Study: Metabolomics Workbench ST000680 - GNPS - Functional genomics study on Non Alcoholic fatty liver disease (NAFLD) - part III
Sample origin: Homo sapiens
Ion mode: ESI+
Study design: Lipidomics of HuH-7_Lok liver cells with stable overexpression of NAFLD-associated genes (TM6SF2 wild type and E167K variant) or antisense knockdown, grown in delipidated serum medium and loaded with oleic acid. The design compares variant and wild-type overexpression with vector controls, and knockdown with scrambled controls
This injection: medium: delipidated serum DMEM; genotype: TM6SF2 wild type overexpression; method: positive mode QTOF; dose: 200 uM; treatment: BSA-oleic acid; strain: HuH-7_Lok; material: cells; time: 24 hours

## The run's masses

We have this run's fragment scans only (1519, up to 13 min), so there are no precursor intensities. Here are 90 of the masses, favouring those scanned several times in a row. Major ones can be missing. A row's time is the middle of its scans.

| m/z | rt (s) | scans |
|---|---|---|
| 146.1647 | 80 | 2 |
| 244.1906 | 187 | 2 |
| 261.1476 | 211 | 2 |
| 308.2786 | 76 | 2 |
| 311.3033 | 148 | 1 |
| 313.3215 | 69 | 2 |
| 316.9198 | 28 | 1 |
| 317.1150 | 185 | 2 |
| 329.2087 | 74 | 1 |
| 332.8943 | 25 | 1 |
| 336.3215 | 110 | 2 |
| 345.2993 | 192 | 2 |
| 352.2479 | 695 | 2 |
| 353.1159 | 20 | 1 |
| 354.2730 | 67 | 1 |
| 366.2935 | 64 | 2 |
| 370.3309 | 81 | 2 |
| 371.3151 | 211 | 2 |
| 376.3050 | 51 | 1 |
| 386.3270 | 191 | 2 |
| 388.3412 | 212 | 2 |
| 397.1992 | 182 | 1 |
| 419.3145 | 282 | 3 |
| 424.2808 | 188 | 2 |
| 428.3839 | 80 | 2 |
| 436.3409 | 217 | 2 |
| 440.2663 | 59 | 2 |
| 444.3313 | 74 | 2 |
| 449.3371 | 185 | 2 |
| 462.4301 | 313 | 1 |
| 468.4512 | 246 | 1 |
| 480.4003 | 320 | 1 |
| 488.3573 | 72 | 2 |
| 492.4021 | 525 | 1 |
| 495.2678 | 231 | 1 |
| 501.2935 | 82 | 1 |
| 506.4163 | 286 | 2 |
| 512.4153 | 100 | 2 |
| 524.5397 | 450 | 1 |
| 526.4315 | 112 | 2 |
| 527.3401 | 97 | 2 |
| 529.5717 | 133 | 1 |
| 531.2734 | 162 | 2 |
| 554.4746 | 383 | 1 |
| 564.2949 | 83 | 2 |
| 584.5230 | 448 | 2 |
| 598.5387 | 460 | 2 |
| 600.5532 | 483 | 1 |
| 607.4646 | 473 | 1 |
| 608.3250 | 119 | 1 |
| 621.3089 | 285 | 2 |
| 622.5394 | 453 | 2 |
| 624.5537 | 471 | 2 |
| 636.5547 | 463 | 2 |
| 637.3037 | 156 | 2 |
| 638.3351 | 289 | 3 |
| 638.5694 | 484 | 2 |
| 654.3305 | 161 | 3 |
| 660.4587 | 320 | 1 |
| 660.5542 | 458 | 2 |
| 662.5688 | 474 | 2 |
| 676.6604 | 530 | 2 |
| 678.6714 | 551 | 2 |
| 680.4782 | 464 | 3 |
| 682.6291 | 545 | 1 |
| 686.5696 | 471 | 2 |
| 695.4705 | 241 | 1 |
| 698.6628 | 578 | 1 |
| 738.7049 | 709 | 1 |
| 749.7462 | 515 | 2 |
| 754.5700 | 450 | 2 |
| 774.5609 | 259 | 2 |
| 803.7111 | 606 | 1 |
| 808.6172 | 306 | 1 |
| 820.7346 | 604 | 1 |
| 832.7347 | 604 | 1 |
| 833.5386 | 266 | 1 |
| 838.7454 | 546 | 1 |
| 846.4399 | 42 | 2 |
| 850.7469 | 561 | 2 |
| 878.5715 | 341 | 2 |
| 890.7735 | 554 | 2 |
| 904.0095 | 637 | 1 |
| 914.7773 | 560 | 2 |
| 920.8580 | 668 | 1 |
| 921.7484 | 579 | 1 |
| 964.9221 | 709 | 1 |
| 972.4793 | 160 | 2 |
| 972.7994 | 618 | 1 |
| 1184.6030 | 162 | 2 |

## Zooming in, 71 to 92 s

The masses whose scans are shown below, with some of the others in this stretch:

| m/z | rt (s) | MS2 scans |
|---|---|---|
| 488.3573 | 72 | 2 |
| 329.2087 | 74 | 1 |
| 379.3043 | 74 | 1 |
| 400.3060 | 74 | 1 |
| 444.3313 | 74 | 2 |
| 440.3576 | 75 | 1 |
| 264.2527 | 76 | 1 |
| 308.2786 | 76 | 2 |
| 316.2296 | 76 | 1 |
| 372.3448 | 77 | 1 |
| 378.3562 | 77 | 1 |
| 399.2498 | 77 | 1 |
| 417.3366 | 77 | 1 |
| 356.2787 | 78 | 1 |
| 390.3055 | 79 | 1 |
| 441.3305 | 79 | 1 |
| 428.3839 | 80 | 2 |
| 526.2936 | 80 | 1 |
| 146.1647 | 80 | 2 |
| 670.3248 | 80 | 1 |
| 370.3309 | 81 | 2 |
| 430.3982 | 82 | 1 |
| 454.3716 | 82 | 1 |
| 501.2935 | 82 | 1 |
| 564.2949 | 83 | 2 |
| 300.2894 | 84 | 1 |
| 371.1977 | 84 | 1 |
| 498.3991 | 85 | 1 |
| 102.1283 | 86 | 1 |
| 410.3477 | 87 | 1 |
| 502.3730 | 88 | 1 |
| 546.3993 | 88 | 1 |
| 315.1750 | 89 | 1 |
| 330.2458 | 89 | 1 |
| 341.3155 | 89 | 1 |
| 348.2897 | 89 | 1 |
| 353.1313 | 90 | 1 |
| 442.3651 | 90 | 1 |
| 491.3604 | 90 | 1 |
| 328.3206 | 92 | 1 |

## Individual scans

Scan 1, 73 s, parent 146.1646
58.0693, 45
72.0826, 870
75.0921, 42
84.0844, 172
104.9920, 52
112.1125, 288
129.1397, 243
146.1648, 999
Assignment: Tentative composition C7H20N3+. The call may need more than this one scan. Some main peaks are unassigned, so the spectrum may be mixed.

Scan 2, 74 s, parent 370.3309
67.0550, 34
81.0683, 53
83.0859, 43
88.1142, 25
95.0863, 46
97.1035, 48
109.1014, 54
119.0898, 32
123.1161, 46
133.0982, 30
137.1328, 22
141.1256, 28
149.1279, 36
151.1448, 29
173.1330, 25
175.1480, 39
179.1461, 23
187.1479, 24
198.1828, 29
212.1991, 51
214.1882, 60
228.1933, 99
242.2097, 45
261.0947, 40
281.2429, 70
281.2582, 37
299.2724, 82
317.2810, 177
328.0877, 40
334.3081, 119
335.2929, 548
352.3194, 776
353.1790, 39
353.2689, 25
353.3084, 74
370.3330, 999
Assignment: Tentative composition C22H44NO3+. A better scan would help confirm this. Confidence 0.85.

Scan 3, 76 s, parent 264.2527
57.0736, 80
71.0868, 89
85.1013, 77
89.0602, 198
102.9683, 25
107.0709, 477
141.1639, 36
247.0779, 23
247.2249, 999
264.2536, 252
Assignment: Tentative composition C14H34NO3+. This ion alone may not settle the call.

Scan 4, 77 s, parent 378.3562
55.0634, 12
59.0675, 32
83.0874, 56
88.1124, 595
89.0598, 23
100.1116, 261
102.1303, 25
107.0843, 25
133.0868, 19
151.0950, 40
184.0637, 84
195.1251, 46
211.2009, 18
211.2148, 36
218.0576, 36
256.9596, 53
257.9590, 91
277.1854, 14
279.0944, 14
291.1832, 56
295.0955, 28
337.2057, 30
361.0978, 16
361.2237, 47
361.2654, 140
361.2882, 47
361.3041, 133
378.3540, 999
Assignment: Fragments with one fitting formula: 100.1116 C6H14N+, 88.1124 C5H14N+. Formula: undetermined. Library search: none.

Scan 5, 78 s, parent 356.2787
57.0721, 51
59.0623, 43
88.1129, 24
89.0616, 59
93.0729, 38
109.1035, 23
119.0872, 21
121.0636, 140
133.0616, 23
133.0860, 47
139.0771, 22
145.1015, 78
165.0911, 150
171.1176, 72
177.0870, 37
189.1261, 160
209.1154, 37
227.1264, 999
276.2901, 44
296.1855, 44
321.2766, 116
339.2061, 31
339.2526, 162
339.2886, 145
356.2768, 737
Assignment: Losses from the precursor: NH3 to 339.2526. Ion formula C20H38NO4+; adduct and structure open. A better scan would help confirm this. Confidence 0.91.

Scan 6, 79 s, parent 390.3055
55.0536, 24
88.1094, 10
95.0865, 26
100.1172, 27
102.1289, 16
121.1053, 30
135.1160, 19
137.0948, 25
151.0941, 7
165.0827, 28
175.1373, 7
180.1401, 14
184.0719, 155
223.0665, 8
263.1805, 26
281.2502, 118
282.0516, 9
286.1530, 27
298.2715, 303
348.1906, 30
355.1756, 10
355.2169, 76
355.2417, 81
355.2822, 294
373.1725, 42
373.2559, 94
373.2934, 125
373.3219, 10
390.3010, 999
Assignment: Fragments with one fitting formula: 95.0865 C7H11+, 55.0536 C4H7+. Formula: undetermined. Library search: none.

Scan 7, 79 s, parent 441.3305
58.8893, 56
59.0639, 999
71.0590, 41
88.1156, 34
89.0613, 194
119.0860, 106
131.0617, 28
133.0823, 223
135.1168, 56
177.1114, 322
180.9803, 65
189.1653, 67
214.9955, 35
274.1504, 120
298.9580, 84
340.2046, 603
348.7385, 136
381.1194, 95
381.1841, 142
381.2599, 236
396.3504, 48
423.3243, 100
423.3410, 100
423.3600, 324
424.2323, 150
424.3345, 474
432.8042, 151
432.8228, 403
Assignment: Fragments with one fitting formula: 135.1168 C10H15+, 119.0860 C9H11+. Formula: undetermined. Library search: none.

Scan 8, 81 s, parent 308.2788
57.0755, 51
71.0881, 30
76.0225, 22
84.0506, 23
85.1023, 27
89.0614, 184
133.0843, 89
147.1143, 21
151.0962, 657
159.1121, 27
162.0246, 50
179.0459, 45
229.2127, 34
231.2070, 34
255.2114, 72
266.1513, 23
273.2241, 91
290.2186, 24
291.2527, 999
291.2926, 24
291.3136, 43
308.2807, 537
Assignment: Losses from the precursor: NH3 to 291.2527. Tentative composition C16H38NO4+. The call may need more than this one scan. Confidence 0.53.
Structure candidates for C16H34O4 [M+NH4]+, most likely first: 2-[2-(2-decoxyethoxy)ethoxy]ethanol, CCCCCCCCCCOCCOCCOCCO, p=0.18; 2-[2-(2-decan-2-yloxyethoxy)ethoxy]ethanol, CCCCCCCCC(C)OCCOCCOCCO, p=0.08; not listed, p=0.74

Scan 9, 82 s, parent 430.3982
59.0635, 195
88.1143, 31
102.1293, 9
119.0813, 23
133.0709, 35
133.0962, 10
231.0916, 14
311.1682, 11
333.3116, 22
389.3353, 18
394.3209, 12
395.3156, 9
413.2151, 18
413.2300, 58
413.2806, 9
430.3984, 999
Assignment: Fragments with one fitting formula: 133.0962 C5H13N2O2+, 119.0813 C4H11N2O2+. Formula: undetermined. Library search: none.

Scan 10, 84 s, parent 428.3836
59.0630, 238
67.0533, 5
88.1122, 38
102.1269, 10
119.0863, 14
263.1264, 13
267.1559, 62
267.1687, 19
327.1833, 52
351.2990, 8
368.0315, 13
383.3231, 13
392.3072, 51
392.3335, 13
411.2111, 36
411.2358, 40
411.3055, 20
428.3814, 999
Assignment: Fragments with one fitting formula: 119.0863 C9H11+, 88.1122 C5H14N+. Formula: undetermined. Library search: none.

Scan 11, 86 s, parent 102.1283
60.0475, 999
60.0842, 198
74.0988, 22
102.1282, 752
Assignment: Tentative composition C6H16N+.

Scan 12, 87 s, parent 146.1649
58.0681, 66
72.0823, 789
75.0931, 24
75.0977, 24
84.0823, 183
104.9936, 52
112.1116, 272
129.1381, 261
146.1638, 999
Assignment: Losses from the precursor: NH3 to 129.1381. Ion formula C7H20N3+; adduct and structure open. A better scan would help confirm this.

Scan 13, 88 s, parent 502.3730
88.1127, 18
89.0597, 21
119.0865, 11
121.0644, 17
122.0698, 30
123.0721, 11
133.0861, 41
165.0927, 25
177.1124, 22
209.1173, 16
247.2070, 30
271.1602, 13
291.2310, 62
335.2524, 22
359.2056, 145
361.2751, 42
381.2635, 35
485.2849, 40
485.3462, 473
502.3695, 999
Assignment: Losses from the precursor: NH3 to 485.3462. Formula: undetermined. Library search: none.

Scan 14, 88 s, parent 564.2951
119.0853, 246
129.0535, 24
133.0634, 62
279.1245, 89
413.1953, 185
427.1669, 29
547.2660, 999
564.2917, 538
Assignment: Tentative composition C33H42NO7+. Confidence 0.57.

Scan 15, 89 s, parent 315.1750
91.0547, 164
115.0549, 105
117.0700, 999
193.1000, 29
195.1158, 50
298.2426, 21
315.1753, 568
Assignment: Fragment formulas: 117.0700 C9H9+, 115.0549 C9H7+, 91.0547 C7H7+. Tentative composition C23H23O+. Confidence 0.78.

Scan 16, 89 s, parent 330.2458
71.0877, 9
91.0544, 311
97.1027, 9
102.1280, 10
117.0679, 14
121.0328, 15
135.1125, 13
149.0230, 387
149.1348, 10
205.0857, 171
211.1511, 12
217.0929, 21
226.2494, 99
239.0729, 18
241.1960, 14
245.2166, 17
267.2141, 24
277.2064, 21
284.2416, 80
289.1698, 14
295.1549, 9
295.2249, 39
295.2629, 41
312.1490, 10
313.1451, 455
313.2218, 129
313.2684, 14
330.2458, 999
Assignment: Losses from the precursor: CH2O2 to 284.2416. Fragment formulas: 284.2416 C17H34NS+, 267.2141 C17H31S+, 91.0544 C7H7+. Ion C18H36NO2S+, likely [M+H]+ of C18H35NO2S; structure open.

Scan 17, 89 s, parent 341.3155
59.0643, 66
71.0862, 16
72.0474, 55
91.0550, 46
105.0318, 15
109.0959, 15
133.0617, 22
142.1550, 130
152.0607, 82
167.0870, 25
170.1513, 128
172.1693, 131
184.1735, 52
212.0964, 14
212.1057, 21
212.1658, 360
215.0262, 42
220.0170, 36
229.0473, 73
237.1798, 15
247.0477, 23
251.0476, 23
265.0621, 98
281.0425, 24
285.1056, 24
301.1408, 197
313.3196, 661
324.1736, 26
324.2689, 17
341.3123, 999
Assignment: Fragments with one fitting formula: 91.0550 C7H7+. Formula candidates: C20H41N2O2+, score 0.42. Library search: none.

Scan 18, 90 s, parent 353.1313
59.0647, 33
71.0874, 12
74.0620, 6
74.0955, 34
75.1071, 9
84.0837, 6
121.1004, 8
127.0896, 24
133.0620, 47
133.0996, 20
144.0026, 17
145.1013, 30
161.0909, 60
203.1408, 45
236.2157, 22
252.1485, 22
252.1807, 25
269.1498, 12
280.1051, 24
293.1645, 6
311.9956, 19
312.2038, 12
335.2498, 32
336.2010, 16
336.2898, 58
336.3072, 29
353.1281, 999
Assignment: Fragments with one fitting formula: 145.1013 C11H13+, 121.1004 C9H13+, 74.0955 C4H12N+. Formula: undetermined. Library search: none.

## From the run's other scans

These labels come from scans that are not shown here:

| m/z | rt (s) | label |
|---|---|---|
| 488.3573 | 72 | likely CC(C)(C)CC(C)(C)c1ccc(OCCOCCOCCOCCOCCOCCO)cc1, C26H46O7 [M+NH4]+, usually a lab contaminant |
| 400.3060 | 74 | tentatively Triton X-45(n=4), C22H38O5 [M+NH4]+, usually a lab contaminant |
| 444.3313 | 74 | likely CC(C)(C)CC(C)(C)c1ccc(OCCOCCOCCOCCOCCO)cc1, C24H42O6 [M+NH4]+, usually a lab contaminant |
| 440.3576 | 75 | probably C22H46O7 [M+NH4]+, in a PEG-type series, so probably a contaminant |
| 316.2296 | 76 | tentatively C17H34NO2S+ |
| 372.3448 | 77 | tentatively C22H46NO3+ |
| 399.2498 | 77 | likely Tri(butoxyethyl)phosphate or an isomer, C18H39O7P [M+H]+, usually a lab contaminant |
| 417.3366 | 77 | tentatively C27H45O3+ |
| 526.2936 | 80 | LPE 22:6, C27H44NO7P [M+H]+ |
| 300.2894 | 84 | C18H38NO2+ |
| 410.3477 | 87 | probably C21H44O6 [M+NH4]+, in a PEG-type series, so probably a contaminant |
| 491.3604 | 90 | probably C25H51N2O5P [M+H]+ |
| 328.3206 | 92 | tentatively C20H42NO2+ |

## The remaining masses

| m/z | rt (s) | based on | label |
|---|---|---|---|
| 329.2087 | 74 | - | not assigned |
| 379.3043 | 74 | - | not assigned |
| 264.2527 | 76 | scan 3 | tentatively C14H34NO3+, in a PEG-type series, so probably a contaminant |
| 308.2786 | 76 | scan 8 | tentatively C16H38NO4+, in a PEG-type series, so probably a contaminant |
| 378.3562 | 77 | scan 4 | not assigned |
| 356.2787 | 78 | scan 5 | probably C20H38NO4+ |
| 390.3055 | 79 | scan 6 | not assigned |
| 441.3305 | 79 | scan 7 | not assigned |
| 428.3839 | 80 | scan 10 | not assigned |
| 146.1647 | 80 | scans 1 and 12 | tentatively C7H20N3+ (the spectrum may be mixed) |
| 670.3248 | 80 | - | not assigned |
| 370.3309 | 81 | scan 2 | tentatively C22H44NO3+ |
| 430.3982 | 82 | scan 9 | not assigned |
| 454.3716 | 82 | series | probably an ethoxylated polymer, one of a series 44.026 Da apart in neutral mass |
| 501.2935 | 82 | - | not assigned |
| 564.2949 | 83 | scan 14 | tentatively C33H42NO7+ |
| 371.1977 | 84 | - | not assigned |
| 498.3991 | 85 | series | probably an ethoxylated polymer, one of a series 44.026 Da apart in neutral mass |
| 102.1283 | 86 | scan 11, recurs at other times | tentatively C6H16N+ (perhaps background, or a peak's tail) |
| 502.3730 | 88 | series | probably an ethoxylated polymer, one of a series 44.026 Da apart in neutral mass |
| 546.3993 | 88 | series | probably an ethoxylated polymer, one of a series 44.026 Da apart in neutral mass |
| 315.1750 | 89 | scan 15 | tentatively C23H23O+ |
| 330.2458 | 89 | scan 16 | probably C18H35NO2S [M+H]+ |
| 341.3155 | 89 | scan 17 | not assigned |
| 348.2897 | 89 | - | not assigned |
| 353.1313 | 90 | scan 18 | not assigned |
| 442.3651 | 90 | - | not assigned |